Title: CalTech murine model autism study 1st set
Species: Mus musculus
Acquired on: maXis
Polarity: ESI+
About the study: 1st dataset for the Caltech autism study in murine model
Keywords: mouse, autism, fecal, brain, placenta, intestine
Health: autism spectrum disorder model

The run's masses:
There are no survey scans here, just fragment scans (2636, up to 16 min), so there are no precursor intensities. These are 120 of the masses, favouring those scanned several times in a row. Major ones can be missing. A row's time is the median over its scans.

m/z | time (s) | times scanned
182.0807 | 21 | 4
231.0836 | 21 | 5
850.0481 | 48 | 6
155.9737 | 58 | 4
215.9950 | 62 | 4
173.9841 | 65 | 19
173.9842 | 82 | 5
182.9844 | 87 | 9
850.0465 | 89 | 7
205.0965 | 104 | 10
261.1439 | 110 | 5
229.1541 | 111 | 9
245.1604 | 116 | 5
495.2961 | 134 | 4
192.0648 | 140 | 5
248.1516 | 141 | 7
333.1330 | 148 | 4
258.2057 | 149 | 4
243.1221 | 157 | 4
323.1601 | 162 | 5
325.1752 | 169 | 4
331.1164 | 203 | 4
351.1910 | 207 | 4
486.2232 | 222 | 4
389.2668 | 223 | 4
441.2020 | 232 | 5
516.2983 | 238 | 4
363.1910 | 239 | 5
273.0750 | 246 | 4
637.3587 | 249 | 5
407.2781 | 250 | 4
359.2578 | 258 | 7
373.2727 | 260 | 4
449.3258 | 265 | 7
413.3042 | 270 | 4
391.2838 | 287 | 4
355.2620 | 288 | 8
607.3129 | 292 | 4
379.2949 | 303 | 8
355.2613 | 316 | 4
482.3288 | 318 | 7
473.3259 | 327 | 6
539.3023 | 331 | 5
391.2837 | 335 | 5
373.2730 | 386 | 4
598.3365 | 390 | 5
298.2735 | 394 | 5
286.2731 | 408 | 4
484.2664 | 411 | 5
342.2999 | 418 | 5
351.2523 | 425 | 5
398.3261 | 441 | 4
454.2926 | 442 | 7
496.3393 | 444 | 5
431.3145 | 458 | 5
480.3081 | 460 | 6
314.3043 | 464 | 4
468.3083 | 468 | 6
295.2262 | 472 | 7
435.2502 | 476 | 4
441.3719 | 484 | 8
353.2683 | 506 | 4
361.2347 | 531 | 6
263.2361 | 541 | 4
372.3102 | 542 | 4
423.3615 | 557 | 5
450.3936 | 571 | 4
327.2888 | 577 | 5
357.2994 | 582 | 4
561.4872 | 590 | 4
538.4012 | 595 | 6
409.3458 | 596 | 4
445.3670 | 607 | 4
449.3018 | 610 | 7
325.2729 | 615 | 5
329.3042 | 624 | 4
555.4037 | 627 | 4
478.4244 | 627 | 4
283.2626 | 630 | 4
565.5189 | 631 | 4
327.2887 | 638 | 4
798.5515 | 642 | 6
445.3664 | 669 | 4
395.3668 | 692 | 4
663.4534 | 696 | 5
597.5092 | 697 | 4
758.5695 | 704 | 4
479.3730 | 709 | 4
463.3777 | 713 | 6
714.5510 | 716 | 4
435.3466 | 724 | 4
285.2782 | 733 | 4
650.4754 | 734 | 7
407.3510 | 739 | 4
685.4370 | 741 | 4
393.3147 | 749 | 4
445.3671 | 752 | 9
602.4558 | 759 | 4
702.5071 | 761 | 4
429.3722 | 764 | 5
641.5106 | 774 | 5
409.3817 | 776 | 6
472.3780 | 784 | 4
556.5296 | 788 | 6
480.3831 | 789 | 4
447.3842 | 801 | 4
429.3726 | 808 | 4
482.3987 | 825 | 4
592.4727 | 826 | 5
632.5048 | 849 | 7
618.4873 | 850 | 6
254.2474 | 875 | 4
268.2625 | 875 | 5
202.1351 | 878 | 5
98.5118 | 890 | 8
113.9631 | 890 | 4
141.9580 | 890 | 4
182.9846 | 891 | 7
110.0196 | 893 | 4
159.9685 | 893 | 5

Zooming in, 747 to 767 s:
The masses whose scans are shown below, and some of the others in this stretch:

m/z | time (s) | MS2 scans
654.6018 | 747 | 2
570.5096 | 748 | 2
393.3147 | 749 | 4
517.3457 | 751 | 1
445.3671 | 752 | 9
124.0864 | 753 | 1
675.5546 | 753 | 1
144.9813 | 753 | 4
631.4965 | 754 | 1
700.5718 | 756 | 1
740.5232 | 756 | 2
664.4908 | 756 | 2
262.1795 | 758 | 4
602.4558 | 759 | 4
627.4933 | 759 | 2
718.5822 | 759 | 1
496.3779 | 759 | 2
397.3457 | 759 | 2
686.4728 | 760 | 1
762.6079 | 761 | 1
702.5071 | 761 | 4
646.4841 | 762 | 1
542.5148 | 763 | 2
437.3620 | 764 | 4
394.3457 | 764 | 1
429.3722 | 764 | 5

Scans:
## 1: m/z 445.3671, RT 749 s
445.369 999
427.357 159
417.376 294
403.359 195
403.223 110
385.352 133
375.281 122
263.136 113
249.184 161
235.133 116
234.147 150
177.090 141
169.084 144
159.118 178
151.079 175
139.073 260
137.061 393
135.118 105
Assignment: Losses from the precursor: H2O to 427.357.

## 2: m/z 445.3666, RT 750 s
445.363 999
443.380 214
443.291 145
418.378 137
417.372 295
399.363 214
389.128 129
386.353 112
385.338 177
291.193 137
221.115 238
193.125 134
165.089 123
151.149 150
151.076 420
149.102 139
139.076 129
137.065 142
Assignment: Losses from the precursor: CO to 417.372.

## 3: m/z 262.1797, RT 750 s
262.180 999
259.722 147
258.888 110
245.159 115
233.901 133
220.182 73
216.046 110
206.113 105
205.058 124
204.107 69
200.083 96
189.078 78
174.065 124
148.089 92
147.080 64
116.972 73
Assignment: Best ion formula, uncertain: C16H24NO2+.

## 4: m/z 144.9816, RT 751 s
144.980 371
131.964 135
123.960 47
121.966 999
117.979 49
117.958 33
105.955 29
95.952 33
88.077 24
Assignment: Reads as inorganic or metal-containing ion.

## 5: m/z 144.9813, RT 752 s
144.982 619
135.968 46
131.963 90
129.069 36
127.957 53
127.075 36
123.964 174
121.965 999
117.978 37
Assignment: Reads as inorganic or metal-containing ion.

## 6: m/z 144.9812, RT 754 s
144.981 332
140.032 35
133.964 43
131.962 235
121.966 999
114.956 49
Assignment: Best ion formula, uncertain: C2H7ClO3P+. Much of the strong signal is not assigned to this ion.

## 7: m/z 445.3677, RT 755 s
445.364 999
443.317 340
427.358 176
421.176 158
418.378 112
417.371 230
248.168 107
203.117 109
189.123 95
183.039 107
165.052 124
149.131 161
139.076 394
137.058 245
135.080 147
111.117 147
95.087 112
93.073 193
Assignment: Best ion formula, uncertain: C29H49O3+.

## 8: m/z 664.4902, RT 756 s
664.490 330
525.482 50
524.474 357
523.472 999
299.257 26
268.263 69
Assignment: [M+H]+ of PE 30:0, C35H70NO8P (rule-based lipid annotation).
Peak assignments: 664.490 = C35H71NO8P+ (precursor); 523.472 = C33H63O4+; 268.263 = C17H34NO+

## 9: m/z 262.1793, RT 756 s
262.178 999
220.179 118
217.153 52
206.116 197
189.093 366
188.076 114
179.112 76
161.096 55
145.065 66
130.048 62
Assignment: Best ion formula, uncertain: C16H24NO2+.

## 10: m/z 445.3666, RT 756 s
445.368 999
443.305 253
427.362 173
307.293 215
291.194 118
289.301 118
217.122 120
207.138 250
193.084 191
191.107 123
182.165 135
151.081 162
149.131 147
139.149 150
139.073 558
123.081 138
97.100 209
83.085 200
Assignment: Best ion formula, uncertain: C29H49O3+.

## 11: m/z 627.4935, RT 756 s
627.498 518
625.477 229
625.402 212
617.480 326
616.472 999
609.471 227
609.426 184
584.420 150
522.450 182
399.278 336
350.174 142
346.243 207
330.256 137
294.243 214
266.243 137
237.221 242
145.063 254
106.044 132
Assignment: Unknown.

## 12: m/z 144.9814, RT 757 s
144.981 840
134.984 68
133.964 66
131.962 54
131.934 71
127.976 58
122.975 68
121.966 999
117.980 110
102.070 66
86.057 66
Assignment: Reads as inorganic or metal-containing ion.

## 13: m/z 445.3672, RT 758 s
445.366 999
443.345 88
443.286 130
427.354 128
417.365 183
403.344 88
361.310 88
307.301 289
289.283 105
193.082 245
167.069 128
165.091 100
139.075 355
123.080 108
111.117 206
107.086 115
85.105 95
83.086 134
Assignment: Best ion formula, uncertain: C29H49O3+.

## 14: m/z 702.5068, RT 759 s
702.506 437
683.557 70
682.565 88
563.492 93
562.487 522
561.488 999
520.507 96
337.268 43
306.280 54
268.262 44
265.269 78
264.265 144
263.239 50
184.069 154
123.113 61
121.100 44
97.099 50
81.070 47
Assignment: The ion is C38H73NO8P+.
Peak assignments: 702.506 = C38H73NO8P+ (precursor); 561.488 = C36H65O4+; 520.507 = C34H66NO2+; 268.262 = C17H34NO+; 121.100 = C9H13+; 81.070 = C6H9+

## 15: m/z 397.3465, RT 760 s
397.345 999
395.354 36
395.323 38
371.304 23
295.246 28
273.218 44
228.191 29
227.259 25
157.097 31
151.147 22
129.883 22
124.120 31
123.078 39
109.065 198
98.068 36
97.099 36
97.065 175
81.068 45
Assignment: Best ion formula, uncertain: C28H45O+.

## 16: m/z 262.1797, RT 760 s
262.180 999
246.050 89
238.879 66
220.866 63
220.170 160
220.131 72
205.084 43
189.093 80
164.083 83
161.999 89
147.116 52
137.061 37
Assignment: Best ion formula, uncertain: C16H24NO2+.

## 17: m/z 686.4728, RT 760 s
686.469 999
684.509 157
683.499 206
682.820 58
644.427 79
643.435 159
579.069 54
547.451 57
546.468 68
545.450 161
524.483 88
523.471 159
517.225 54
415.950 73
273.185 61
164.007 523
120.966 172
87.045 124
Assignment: Comes out with scan 8, and the two masses fit one molecule, C35H70NO8P, as [M+H]+ there and [M+Na]+ here. Likely the lipid PE 30:0 (C35H70NO8P, [M+Na]+).

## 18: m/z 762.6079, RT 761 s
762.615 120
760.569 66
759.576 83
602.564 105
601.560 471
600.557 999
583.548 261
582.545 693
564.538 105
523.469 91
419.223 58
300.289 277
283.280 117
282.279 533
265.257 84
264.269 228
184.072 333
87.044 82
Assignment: Losses from the precursor: C6H10O5 to 600.557, C6H12O6 to 582.545. Low-mass fragments fit 87.044 C4H7O2+.

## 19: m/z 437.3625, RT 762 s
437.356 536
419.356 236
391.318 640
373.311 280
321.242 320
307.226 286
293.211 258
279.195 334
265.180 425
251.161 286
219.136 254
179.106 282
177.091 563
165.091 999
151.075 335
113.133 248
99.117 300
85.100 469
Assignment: Low-mass fragments fit 113.133 C8H17+, 99.117 C7H15+, 85.100 C6H13+.

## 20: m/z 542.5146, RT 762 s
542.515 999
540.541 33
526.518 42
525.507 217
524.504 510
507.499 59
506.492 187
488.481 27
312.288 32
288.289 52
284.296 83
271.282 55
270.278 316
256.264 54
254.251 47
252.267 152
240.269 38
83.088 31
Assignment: Ion C33H68NO4+, likely [M+H]+ of C33H67NO4; structure open. Likely class: Sphingolipids.
Peak assignments: 542.515 = C33H68NO4+ (precursor); 524.504 = C33H66NO3+ loss of H2O; 506.492 = C33H64NO2+ loss of 2 H2O; 488.481 = C33H62NO+ loss of 3 H2O; 312.288 = C19H38NO2+; 288.289 = C17H38NO2+; 270.278 = C17H36NO+; 256.264 = C16H34NO+; 252.267 = C17H34N+; 240.269 = C16H34N+

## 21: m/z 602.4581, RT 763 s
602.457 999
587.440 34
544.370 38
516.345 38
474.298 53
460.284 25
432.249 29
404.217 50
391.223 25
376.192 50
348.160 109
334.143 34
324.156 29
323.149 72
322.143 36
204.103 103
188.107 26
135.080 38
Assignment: Low-mass fragments fit 135.080 C9H11O+.

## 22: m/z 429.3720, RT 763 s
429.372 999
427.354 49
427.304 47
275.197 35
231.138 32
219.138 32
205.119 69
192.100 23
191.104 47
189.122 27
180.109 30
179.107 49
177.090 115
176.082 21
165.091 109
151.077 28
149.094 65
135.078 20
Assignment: The ion is C29H49O2+.

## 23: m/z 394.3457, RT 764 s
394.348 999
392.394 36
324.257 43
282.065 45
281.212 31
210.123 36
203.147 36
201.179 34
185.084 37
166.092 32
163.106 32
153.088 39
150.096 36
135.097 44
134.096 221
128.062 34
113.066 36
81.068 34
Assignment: Likely DODPA, CC(C)(C)CC(C)(C)c1ccc(Nc2ccc(C(C)(C)CC(C)(C)C)cc2)cc1 (C28H43N, [M+H]+).

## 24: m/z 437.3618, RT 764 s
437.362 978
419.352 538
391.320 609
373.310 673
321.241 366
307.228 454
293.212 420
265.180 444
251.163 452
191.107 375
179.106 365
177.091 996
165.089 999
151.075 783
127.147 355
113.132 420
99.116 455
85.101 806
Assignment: Best ion formula, uncertain: C27H49O4+.
Peak assignments: 437.362 = C27H49O4+ (precursor); 419.352 = C27H47O3+ loss of H2O; 391.320 = C25H43O3+ loss of C2H6O; 373.310 = C25H41O2+; 321.241 = C20H33O3+; 265.180 = C16H25O3+; 251.163 = C15H23O3+; 191.107 = C12H15O2+; 179.106 = C11H15O2+; 177.091 = C11H13O2+; 151.075 = C9H11O2+; 113.132 = C8H17+; 99.116 = C7H15+; 85.101 = C6H13+

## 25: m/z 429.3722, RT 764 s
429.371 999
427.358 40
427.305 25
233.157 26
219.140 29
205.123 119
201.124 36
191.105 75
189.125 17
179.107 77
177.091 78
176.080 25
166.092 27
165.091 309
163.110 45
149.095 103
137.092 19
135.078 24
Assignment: The ion is C29H49O2+. A better scan would help confirm this.
Peak assignments: 429.371 = C29H49O2+ (precursor); 191.105 = C12H15O2+; 179.107 = C11H15O2+; 177.091 = C11H13O2+; 165.091 = C10H13O2+; 163.110 = C11H15O+; 149.095 = C10H13O+

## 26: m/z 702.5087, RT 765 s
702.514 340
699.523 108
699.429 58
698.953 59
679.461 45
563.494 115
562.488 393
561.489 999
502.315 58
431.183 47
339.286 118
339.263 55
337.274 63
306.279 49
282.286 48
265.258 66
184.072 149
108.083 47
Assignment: Best ion formula, uncertain: C38H73NO8P+. Likely class: Glycerophospholipids.
Peak assignments: 337.274 = C21H37O3+; 306.279 = C20H36NO+; 184.072 = C5H15NO4P+

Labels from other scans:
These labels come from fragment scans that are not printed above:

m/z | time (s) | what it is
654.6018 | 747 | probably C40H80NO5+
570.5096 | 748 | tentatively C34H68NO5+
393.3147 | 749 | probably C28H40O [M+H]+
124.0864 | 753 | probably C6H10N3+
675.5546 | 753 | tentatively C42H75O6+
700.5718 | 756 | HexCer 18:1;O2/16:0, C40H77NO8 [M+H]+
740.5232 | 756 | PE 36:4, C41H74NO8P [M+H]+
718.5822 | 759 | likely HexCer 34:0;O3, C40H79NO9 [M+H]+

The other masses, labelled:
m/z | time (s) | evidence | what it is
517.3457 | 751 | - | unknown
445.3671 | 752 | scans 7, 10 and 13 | tentatively C29H49O3+
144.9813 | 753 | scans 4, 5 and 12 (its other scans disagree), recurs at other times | probably an inorganic or metal-containing ion (perhaps background, or a peak's tail)
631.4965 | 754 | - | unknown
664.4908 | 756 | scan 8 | PE 30:0, C35H70NO8P [M+H]+
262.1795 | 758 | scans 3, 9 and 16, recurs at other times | tentatively C16H24NO2+ (perhaps background, or a peak's tail)
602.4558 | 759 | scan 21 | unknown
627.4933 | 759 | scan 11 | unknown
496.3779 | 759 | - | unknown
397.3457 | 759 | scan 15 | tentatively C28H45O+
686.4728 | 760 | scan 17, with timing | probably [M+Na]+ of the molecule that gives 664.4908 (PE 30:0)
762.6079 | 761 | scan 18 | unknown
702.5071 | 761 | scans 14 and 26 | C38H73NO8P+
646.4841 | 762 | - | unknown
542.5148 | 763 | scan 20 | probably C33H67NO4 [M+H]+
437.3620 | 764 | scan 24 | tentatively C27H49O4+
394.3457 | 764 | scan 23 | likely DODPA, C28H43N [M+H]+, usually a lab contaminant
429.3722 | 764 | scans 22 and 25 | probably C29H49O2+

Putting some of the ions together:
- At 756 s, 2 masses probably come from one molecule, PE 30:0 (C35H70NO8P): 664.4908 [M+H]+ and 686.4728 [M+Na]+.